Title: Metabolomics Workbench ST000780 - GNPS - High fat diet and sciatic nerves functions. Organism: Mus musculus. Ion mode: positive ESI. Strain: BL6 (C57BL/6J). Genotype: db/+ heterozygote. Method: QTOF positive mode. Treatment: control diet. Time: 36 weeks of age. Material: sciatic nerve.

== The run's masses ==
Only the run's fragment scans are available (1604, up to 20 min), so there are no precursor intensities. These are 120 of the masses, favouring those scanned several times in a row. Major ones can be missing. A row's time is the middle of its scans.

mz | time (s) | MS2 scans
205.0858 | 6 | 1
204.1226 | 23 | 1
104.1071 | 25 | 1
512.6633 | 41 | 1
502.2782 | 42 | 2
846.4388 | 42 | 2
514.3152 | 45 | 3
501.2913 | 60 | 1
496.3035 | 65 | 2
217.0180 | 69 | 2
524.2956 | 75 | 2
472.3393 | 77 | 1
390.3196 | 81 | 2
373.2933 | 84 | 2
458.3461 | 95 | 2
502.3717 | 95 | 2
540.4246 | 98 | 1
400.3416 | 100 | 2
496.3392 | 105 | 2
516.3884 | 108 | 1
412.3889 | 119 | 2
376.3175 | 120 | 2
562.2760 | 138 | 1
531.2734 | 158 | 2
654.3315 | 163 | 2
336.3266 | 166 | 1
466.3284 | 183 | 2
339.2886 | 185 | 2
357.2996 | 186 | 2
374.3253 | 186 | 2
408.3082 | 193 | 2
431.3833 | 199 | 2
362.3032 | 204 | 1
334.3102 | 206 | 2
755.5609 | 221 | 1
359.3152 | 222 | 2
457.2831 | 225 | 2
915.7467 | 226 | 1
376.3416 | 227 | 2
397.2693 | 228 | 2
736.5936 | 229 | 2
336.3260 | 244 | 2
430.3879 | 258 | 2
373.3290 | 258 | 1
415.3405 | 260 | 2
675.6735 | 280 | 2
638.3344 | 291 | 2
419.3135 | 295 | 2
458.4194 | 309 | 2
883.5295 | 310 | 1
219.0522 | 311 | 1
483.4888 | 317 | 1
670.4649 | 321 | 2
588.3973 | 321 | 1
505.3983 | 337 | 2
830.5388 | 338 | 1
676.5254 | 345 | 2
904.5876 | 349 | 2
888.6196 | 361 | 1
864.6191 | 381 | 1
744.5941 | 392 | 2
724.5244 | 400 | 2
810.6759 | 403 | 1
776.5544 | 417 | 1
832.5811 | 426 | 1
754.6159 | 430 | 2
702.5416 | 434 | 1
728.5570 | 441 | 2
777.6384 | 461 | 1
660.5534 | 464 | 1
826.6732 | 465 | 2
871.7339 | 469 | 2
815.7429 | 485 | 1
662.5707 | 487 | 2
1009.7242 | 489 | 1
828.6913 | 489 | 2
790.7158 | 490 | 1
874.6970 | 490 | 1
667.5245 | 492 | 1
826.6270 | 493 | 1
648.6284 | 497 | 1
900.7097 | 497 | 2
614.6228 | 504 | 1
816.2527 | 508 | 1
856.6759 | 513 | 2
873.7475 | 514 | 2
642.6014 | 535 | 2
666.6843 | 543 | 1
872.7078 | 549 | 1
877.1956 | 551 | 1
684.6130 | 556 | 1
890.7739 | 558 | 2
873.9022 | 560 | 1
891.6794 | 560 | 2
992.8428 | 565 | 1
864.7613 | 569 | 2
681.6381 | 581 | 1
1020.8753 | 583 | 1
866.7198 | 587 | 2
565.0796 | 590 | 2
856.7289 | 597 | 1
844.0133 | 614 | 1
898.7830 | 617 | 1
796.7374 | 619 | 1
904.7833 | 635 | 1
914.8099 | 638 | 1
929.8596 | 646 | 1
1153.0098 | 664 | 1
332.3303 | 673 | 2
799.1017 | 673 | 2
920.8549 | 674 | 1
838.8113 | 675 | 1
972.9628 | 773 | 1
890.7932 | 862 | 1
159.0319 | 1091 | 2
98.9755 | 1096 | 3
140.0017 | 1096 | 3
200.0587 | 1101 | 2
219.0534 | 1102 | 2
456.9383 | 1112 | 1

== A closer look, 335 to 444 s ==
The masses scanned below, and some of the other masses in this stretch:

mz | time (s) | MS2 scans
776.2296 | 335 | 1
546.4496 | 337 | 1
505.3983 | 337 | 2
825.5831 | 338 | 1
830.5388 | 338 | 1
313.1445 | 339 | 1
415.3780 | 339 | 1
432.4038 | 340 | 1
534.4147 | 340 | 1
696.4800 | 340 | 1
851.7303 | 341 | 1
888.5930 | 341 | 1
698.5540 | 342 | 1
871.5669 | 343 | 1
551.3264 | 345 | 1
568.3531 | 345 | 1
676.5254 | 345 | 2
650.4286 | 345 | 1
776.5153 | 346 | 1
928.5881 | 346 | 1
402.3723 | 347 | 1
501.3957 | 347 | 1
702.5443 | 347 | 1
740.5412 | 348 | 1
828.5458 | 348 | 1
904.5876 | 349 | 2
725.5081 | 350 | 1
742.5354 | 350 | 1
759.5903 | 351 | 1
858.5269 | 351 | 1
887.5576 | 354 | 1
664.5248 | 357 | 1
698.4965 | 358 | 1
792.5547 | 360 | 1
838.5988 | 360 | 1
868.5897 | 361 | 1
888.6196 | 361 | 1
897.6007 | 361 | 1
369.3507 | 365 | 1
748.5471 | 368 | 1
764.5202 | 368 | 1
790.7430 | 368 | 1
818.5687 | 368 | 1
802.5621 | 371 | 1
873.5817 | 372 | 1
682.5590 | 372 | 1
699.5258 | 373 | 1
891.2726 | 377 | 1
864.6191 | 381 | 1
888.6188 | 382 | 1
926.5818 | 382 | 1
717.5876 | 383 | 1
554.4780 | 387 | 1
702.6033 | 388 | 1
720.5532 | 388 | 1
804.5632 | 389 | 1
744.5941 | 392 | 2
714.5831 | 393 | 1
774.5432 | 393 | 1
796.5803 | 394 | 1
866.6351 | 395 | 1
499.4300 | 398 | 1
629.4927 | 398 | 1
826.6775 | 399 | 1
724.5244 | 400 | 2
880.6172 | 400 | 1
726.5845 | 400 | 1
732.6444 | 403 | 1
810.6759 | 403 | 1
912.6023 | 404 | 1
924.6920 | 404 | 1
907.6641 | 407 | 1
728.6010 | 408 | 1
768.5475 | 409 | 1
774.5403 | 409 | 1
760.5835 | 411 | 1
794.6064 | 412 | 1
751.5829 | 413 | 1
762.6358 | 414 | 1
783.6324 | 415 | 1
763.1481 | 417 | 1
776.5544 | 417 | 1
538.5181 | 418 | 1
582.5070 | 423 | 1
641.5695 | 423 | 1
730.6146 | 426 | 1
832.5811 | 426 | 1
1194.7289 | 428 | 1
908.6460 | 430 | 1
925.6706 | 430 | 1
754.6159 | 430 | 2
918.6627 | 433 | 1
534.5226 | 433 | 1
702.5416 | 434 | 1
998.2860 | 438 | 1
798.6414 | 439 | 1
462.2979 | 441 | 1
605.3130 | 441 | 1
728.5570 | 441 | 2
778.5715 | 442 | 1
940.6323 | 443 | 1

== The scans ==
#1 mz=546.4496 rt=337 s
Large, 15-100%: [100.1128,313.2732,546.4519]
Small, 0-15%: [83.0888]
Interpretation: Tentative formulas, best first: C34H60NO4+, score 0.82. If C34H60NO4+: assigned product ions: 313.2732 C19H37O3+, 100.1128 C6H14N+.

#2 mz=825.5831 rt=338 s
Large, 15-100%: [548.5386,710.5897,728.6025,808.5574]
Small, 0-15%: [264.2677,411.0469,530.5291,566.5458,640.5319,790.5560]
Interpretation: Ion formula C42H85N2O11S+; adduct and structure open.

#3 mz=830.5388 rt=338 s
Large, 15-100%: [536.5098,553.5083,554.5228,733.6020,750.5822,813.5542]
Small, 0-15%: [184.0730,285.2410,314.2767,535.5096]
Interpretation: Likely the lipid SHexCer 36:1;O2 (C42H81NO11S, [M+Na]+). This ion alone may not settle the call. Estimated probability 0.85.
Fragment ions: 750.5822 C42H81NNaO8+ loss of SO3; 285.2410 C17H33O3+

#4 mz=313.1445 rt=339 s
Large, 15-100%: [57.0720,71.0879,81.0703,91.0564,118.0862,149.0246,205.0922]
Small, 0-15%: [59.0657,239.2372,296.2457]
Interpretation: Best ion formula, uncertain: C19H21O4+.

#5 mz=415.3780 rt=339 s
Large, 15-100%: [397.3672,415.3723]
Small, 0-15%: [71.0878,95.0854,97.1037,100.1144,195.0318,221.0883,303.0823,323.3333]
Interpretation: Tentatively the lipid MG 22:0 (C25H50O4, [M+H]+). Estimated probability 0.59.
Fragment ions: 397.3672 C25H49O3+ loss of H2O; 323.3333 C22H43O+ loss of C3H8O3; 95.0854 C7H11+

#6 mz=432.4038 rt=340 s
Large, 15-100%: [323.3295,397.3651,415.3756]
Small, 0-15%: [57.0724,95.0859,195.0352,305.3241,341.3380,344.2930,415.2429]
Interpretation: Appears at about the same time as scan 5, and together they fit one molecule, C25H50O4, as [M+H]+ there and [M+NH4]+ here. Tentatively the lipid MG 22:0 (C25H50O4, [M+NH4]+). Estimated probability 0.66.
Fragment ions: 415.3756 C25H51O4+ loss of NH3; 397.3651 C25H49O3+ loss of H2O + NH3; 323.3295 C22H43O+

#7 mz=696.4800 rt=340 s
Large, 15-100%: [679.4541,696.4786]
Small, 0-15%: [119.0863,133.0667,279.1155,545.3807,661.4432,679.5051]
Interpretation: Mass differences fit NH3 to 679.4541. By mass alone: 119.0863 C9H11+.

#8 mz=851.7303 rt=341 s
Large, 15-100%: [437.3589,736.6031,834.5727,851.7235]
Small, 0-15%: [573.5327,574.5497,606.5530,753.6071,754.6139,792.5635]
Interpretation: Elutes with scan 5, and together they fit one molecule, C25H50O4, as [M+H]+ there and [2M+Na]+ here. Tentatively the lipid MG 22:0 (C25H50O4, [2M+Na]+). This ion alone may not settle the call. Estimated probability 0.61.
Fragment ions: 851.7235 C50H100NaO8+ (precursor); 437.3589 C25H50NaO4+

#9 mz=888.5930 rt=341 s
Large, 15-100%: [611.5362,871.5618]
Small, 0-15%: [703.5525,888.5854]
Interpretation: C47H87NO12P+; most likely C47H83O12P as [M+NH4]+. No structure assigned. Estimated probability 0.82.

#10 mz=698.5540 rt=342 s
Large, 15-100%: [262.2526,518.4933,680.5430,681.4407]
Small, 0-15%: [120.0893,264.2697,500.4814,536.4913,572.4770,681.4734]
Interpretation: Tentatively the lipid HexCer 34:2;O2 (C40H75NO8, [M+H]+). Estimated probability 0.51.
Fragment ions: 680.5430 C40H74NO7+ loss of H2O; 518.4933 C34H64NO2+; 500.4814 C34H62NO+; 264.2697 C18H34N+; 262.2526 C18H32N+

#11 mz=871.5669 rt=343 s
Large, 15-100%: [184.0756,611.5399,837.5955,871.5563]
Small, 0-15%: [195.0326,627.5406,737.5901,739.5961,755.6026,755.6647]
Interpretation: Elutes with scan 9, and together they fit one molecule, C47H83O12P, as [M+NH4]+ there and [M+H]+ here. The ion is then C47H84O12P+.
Fragment ions: 755.6026 C44H83O9+; 739.5961 C44H84O6P+; 611.5399 C41H71O3+

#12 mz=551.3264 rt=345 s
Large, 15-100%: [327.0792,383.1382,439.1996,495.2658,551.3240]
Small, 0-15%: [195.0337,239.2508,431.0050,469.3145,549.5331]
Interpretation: Best ion formula, uncertain: C34H48O4P+. This ion alone may not settle the call. Estimated probability 0.88.
Fragment ions: 551.3240 C34H48O4P+ (precursor); 495.2658 C30H40O4P+ loss of C4H8; 383.1382 C22H24O4P+; 327.0792 C18H16O4P+

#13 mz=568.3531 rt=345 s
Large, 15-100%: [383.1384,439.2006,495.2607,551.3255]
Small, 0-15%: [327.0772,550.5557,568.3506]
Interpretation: C34H51NO4P+; most likely C34H47O4P as [M+NH4]+. No structure assigned. Estimated probability 0.90.
Ranked candidates for C34H47O4P [M+NH4]+: bis(2,4-ditert-butylphenyl) phenyl phosphate, CC(C)(C)c1ccc(OP(=O)(Oc2ccccc2)Oc2ccc(C(C)(C)C)cc2C(C)(C)C)c(C(C)(C)C)c1: 22%; CC(C)(C)c1ccc(OP(=O)(Oc2ccc(C(C)(C)C)cc2)Oc2ccc(C(C)(C)C)cc2C(C)(C)C)cc1 (in silico): 12%; none of these: 66%
Fragment ions: 568.3506 C34H51NO4P+ (precursor); 551.3255 C34H48O4P+ loss of NH3; 439.2006 C26H32O4P+; 383.1384 C22H24O4P+; 327.0772 C18H16O4P+

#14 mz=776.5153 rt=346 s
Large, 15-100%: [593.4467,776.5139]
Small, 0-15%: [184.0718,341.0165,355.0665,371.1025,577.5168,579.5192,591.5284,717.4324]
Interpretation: Tentatively the lipid PC 34:4 (C42H76NO8P, [M+Na]+). Estimated probability 0.59.

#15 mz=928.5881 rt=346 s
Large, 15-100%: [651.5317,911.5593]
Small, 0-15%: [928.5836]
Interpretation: Tentatively the lipid PI 40:6 (C49H83O13P, [M+NH4]+). Estimated probability 0.58.
Fragment ions: 928.5836 C49H87NO13P+ (precursor); 911.5593 C49H84O13P+ loss of NH3

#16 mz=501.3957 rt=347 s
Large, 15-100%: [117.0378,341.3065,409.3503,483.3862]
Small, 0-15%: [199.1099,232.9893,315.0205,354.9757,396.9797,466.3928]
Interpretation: Tentative formulas, best first: C29H57O4S+, score 0.87. If right, neutral C29H56O4S, [M+H]+. If C29H57O4S+: fragment formulas: 483.3862 C29H55O3S+, 409.3503 C26H49OS+, 341.3065 C21H41O3+, 117.0378 C5H9OS+. Mass differences fit H2O to 483.3862.

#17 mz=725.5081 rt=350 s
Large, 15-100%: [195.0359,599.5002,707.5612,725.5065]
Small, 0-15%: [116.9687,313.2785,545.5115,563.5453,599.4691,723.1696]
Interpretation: C41H74O8P+; most likely C41H73O8P as [M+H]+. No structure assigned. Estimated probability 0.71.
Ranked candidates for C41H73O8P [M+H]+: CCCCCC=CCC=CCC=CCC=CCCCC(=O)OC(COC(=O)CCCCCCCCCCCCCCC)COP(=O)(O)OCC: 46%; CCCCCC=CCC=CCCCCCCCC(=O)OCC(COP(=O)(O)OCC)OC(=O)CCCCCCCC=CCC=CCCCCC: 11%; none of these: 43%

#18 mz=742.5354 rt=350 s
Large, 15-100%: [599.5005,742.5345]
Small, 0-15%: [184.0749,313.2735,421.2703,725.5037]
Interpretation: Appears at about the same time as scan 17, and together they fit one molecule, C41H73O8P, as [M+H]+ there and [M+NH4]+ here. Tentatively CCCCCC=CCC=CCC=CCC=CCCCC(=O)OC(COC(=O)CCCCCCCCCCCCCCC)COP(=O)(O)OCC or a related isomer (C41H73O8P, [M+NH4]+). Estimated probability 0.52.
Fragment ions: 742.5345 C41H77NO8P+ (precursor); 599.5005 C39H67O4+; 313.2735 C19H37O3+

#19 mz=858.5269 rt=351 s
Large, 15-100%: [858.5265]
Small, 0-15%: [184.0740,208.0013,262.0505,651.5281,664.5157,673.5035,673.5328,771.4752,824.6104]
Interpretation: Likely the lipid PS 40:6 (C46H78NO10P, [M+Na]+). This ion alone may not settle the call. Estimated probability 0.74.

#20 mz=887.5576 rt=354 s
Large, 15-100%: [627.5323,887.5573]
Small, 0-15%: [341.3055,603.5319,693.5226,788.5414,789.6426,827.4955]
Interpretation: Tentatively the lipid PI 38:4 (C47H83O13P, [M+H]+). Estimated probability 0.64.
Fragment ions: 887.5573 C47H84O13P+ (precursor); 693.5226 C41H74O6P+; 627.5323 C41H71O4+; 603.5319 C39H71O4+; 341.3055 C21H41O3+

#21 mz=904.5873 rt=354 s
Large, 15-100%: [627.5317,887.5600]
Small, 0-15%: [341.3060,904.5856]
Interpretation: Comes out with scan 20, and together they fit one molecule, C47H83O13P, as [M+H]+ there and [M+NH4]+ here. phosphatidylinositol; PI 38:4; C47H83O13P; [M+NH4]+.
Fragment ions: 904.5856 C47H87NO13P+ (precursor); 887.5600 C47H84O13P+ loss of NH3; 341.3060 C21H41O3+

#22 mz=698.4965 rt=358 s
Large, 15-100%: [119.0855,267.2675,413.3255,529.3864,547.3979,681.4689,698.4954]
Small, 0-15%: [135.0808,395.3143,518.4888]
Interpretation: Best ion formula, uncertain: C42H68NO7+. Estimated probability 0.64.
Ranked candidates for C42H64O7 [M+NH4]+: CCCCCCCCCCCCCCCCCC(=O)OCC(O)C1OC(c2ccc(C)c(C)c2)OC2COC(c3ccc(C)c(C)c3)OC21: 23%; none of these: 77%
Fragment ions: 698.4954 C42H68NO7+ (precursor); 681.4689 C42H65O7+ loss of NH3; 547.3979 C33H55O6+; 529.3864 C33H53O5+; 413.3255 C24H45O5+; 267.2675 C18H35O+; 119.0855 C9H11+

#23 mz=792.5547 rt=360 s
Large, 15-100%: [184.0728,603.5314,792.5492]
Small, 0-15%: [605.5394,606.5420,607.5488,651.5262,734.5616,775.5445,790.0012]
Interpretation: Best ion formula, uncertain: C45H79NO8P+. A better scan would help confirm this. Estimated probability 0.61.
Fragment ions: 792.5492 C45H79NO8P+ (precursor); 607.5488 C42H71O2+; 184.0728 C5H15NO4P+

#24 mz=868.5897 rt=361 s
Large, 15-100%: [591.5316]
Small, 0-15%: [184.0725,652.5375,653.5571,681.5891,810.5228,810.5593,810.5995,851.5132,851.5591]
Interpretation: Best ion formula, uncertain: C46H87NNaO10S+. This ion alone may not settle the call. Estimated probability 0.68.

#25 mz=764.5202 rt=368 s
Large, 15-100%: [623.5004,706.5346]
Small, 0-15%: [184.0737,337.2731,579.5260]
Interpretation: Ion formula C43H75NO8P+; adduct and structure open.

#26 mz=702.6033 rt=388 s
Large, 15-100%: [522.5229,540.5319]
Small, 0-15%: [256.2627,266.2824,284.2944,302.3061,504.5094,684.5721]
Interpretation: Tentative formulas, best first: C44H80NO5+, score 0.39.

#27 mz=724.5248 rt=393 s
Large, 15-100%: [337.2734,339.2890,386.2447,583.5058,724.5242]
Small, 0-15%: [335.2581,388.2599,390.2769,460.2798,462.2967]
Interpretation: Tentatively the lipid PE O-36:5 (C41H74NO7P, [M+H]+). Estimated probability 0.64.
Fragment ions: 724.5242 C41H75NO7P+ (precursor); 583.5058 C39H67O3+; 462.2967 C23H45NO6P+; 460.2798 C23H43NO6P+; 388.2599 C20H39NO4P+; 386.2447 C20H37NO4P+; 339.2890 C21H39O3+; 337.2734 C21H37O3+; 335.2581 C21H35O3+

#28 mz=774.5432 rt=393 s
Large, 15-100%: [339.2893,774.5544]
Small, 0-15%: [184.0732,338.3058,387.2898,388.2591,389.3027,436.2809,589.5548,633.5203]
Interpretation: Best ion formula, uncertain: C45H77NO7P+. A better scan would help confirm this. Estimated probability 0.87.
Fragment ions: 589.5548 C39H73O3+; 436.2809 C21H43NO6P+; 389.3027 C25H41O3+; 388.2591 C20H39NO4P+; 387.2898 C25H39O3+; 339.2893 C21H39O3+; 338.3058 C21H40NO2+; 184.0732 C5H15NO4P+

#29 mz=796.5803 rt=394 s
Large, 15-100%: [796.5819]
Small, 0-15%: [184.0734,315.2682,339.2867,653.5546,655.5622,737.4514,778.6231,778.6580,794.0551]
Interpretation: Best ion formula, uncertain: C45H83NO8P+. Estimated probability 0.86. Class: Glycerophospholipids.
Fragment ions: 796.5819 C45H83NO8P+ (precursor); 653.5546 C43H73O4+; 315.2682 C22H35O+; 184.0734 C5H15NO4P+

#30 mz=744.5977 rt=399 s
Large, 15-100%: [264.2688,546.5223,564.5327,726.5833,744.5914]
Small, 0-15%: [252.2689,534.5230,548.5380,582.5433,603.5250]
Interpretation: Tentatively the lipid HexCer 36:1;O3 (C42H81NO9, [M+H]+). Estimated probability 0.54.
Fragment ions: 744.5914 C42H82NO9+ (precursor); 726.5833 C42H80NO8+ loss of H2O; 582.5433 C36H72NO4+; 564.5327 C36H70NO3+; 548.5380 C36H70NO2+; 546.5223 C36H68NO2+; 534.5230 C35H68NO2+; 264.2688 C18H34N+; 252.2689 C17H34N+

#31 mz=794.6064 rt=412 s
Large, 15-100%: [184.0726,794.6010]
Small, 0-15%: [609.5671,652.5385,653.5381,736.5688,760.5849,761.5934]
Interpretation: Level 3: PC O-38:5 | C46H84NO7P | [M+H]+.
Fragment ions: 794.6010 C46H85NO7P+ (precursor); 736.5688 C43H79NO6P+ loss of C3H6O; 184.0726 C5H15NO4P+

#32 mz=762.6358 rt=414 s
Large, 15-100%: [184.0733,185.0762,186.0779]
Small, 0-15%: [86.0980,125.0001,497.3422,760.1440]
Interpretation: Lipid: PC O-35:0 (C43H88NO7P, [M+H]+).
Fragment ions: 184.0733 C5H15NO4P+; 125.0001 C2H6O4P+

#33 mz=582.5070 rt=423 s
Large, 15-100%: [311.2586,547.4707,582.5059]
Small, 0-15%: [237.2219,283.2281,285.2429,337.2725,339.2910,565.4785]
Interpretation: DG 16:1_16:1, C35H64O5, [M+NH4]+; diacylglycerol by its class-specific fragments.
Fragment ions: 582.5059 C35H68NO5+ (precursor); 565.4785 C35H65O5+ loss of NH3; 547.4707 C35H63O4+ loss of H2O + NH3; 311.2586 C19H35O3+

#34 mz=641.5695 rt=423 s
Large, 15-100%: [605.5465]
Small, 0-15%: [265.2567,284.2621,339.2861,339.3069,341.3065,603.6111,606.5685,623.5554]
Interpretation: Ion formula C39H77O6+; adduct and structure open. This ion alone may not settle the call. Estimated probability 0.94.
Fragment ions: 605.5465 C39H73O4+ loss of 2 H2O; 341.3065 C21H41O3+

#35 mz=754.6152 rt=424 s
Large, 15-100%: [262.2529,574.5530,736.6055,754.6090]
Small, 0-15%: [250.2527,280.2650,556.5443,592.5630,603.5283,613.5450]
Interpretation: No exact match. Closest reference: HexCer 42:2;O2 ([M+H]+ 810.6817), shifted by -56.0626 (-C4H8). Ion C44H84NO8+, neutral C44H83NO8. Probably C4H8 fewer (shorter chain); the site is not known. The formula is firmer than the structure.
Fragment ions: 736.6055 C44H82NO7+ loss of H2O; 574.5530 C38H72NO2+; 556.5443 C38H70NO+; 280.2650 C18H34NO+; 262.2529 C18H32N+; 250.2527 C17H32N+

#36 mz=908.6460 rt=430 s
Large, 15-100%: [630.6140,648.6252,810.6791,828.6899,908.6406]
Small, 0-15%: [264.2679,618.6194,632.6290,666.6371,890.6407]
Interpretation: Ion formula C48H94NO12S+; adduct and structure open. Estimated probability 1.00.
Fragment ions: 908.6406 C48H94NO12S+ (precursor); 828.6899 C48H94NO9+ loss of SO3; 810.6791 C48H92NO8+ loss of H2O4S; 264.2679 C18H34N+

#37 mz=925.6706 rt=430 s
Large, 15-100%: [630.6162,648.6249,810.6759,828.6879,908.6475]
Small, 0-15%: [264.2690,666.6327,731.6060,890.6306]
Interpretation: C48H97N2O12S+; most likely C48H93NO12S as [M+NH4]+. No structure assigned. Estimated probability 0.97. Class: Sphingolipids.
Fragment ions: 908.6475 C48H94NO12S+ loss of NH3; 828.6879 C48H94NO9+ loss of H3NO3S; 810.6759 C47H90N2O8+•; 630.6162 C42H80NO2+

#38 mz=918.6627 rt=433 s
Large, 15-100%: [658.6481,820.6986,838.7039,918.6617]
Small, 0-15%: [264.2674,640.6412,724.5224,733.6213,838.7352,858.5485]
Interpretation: C50H96NO11S+; most likely C50H95NO11S as [M+H]+. No structure assigned. Estimated probability 0.91.
Fragment ions: 918.6617 C50H96NO11S+ (precursor); 820.6986 C50H94NO7+ loss of H2O4S; 658.6481 C44H84NO2+; 264.2674 C18H34N+

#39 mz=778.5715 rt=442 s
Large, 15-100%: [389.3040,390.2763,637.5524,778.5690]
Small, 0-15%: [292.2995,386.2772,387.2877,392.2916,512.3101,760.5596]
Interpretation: C45H81NO7P+; most likely C45H80NO7P as [M+H]+. No structure assigned. Estimated probability 0.99.
Fragment ions: 778.5690 C45H81NO7P+ (precursor); 760.5596 C45H79NO6P+ loss of H2O; 512.3101 C27H47NO6P+; 392.2916 C20H43NO4P+; 389.3040 C25H41O3+; 387.2877 C25H39O3+

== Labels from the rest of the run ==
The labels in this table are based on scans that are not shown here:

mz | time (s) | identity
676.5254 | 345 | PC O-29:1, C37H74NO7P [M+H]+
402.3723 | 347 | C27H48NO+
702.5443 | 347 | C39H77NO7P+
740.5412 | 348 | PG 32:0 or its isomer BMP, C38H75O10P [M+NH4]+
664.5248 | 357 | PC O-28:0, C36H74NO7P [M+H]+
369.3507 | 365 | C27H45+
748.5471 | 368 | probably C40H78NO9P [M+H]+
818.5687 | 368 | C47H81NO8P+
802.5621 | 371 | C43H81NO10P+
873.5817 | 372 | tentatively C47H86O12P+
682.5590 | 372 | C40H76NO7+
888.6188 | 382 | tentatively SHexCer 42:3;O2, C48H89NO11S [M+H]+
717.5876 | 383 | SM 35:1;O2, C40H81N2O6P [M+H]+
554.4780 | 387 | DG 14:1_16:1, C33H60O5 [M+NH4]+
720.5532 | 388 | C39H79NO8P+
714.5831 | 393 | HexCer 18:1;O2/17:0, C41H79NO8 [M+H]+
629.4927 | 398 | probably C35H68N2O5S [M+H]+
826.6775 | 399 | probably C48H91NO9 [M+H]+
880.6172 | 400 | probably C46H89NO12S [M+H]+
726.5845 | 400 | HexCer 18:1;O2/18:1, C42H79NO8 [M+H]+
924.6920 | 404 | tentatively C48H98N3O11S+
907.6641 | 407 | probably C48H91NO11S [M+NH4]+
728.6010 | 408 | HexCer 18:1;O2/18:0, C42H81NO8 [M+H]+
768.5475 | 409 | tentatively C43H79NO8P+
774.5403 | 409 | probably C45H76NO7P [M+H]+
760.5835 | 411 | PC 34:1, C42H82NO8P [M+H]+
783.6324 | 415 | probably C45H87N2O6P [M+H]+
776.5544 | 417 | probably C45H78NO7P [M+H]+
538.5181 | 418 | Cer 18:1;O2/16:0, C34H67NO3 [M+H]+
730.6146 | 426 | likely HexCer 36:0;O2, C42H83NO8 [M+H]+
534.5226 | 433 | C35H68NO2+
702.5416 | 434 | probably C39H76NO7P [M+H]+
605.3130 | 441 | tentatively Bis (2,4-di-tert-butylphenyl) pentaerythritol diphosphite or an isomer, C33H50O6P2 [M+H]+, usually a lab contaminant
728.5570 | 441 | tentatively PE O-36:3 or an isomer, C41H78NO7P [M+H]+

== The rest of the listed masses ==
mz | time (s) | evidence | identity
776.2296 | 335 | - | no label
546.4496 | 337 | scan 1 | no label
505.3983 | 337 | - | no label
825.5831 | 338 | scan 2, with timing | probably [M+NH4]+ of the molecule that gives 830.5388 (likely SHexCer 36:1;O2)
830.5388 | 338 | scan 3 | likely SHexCer 36:1;O2, C42H81NO11S [M+Na]+
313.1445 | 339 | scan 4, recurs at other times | tentatively C19H21O4+ (perhaps background, or a peak's tail)
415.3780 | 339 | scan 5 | tentatively MG 22:0, C25H50O4 [M+H]+
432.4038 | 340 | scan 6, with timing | probably [M+NH4]+ of the molecule that gives 415.3780 (tentatively MG 22:0)
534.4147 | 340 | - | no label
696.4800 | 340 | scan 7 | no label
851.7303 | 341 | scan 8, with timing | probably [2M+Na]+ of the molecule that gives 415.3780 (tentatively MG 22:0)
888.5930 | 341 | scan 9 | probably C47H83O12P [M+NH4]+
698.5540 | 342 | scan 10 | tentatively HexCer 34:2;O2, C40H75NO8 [M+H]+
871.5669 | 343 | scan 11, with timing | probably [M+H]+ of the molecule that gives 888.5930 (C47H83O12P)
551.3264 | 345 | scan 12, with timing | probably [M+H]+ of the molecule that gives 568.3531 (C34H47O4P)
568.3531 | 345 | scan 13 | probably C34H47O4P [M+NH4]+
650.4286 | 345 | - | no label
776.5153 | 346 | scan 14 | tentatively PC 34:4, C42H76NO8P [M+Na]+
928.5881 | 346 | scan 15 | tentatively PI 40:6, C49H83O13P [M+NH4]+
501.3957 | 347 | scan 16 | no label
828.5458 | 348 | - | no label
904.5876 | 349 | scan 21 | PI 38:4, C47H83O13P [M+NH4]+
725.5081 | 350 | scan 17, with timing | probably [M+H]+ of the molecule that gives 742.5354 (C41H73O8P)
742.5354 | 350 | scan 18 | tentatively CCCCCC=CCC=CCC=CCC=CCCCC(=O)OC(COC(=O)CCCCCCCCCCCCCCC)COP(=O)(O)OCC or an isomer, C41H73O8P [M+NH4]+
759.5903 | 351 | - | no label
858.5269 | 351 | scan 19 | likely PS 40:6, C46H78NO10P [M+Na]+
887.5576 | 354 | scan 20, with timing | probably [M+H]+ of the molecule that gives 904.5876 (PI 38:4)
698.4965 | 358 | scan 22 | tentatively C42H68NO7+
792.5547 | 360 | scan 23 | tentatively C45H79NO8P+
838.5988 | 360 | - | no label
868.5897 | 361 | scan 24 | tentatively C46H87NNaO10S+
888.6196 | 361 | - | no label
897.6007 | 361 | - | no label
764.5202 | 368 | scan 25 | probably C43H75NO8P+
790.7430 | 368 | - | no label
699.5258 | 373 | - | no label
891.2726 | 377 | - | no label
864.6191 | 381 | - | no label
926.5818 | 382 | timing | probably [M+K]+ of the molecule that gives 888.6188 (tentatively SHexCer 42:3;O2)
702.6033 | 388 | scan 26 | no label
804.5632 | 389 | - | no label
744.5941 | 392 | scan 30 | tentatively HexCer 36:1;O3, C42H81NO9 [M+H]+
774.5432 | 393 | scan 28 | tentatively C45H77NO7P+
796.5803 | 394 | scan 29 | tentatively C45H83NO8P+
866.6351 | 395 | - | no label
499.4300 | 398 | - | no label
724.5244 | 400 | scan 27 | tentatively PE O-36:5, C41H74NO7P [M+H]+
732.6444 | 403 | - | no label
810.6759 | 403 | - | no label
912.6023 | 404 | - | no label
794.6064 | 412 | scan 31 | PC O-38:5, C46H84NO7P [M+H]+
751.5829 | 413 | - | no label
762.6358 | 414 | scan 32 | PC O-35:0, C43H88NO7P [M+H]+
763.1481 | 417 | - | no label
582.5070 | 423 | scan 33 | DG 16:1_16:1, C35H64O5 [M+NH4]+
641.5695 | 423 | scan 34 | probably C39H77O6+
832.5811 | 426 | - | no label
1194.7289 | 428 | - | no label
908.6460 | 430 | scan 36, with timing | probably [M+H]+ of the molecule that gives 925.6706 (C48H93NO12S)
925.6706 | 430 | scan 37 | probably C48H93NO12S [M+NH4]+
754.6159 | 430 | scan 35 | probably C44H83NO8 [M+H]+
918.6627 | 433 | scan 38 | probably C50H95NO11S [M+H]+
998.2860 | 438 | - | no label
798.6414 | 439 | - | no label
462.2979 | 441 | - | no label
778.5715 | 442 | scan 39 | probably C45H80NO7P [M+H]+
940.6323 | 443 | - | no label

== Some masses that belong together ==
- At 338 s, 2 masses probably come from one molecule, likely SHexCer 36:1;O2 (C42H81NO11S): 830.5388 [M+Na]+ and 825.5831 [M+NH4]+.
- At 339 s, 3 masses probably come from one molecule, tentatively MG 22:0 (C25H50O4): 415.3780 [M+H]+, 432.4038 [M+NH4]+ and 851.7303 [2M+Na]+.
- At 341 s, 2 masses probably come from one molecule, C47H83O12P: 888.5930 [M+NH4]+ and 871.5669 [M+H]+.
- At 345 s, 2 masses probably come from one molecule, C34H47O4P: 568.3531 [M+NH4]+ and 551.3264 [M+H]+.
- At 349 s, 2 masses probably come from one molecule, PI 38:4 (C47H83O13P): 904.5876 [M+NH4]+ and 887.5576 [M+H]+.
- At 350 s, 2 masses probably come from one molecule, tentatively CCCCCC=CCC=CCC=CCC=CCCCC(=O)OC(COC(=O)CCCCCCCCCCCCCCC)COP(=O)(O)OCC or an isomer (C41H73O8P): 742.5354 [M+NH4]+ and 725.5081 [M+H]+.
- At 382 s, 2 masses probably come from one molecule, tentatively SHexCer 42:3;O2 (C48H89NO11S): 888.6188 [M+H]+ and 926.5818 [M+K]+.
- At 430 s, 2 masses probably come from one molecule, C48H93NO12S: 925.6706 [M+NH4]+ and 908.6460 [M+H]+.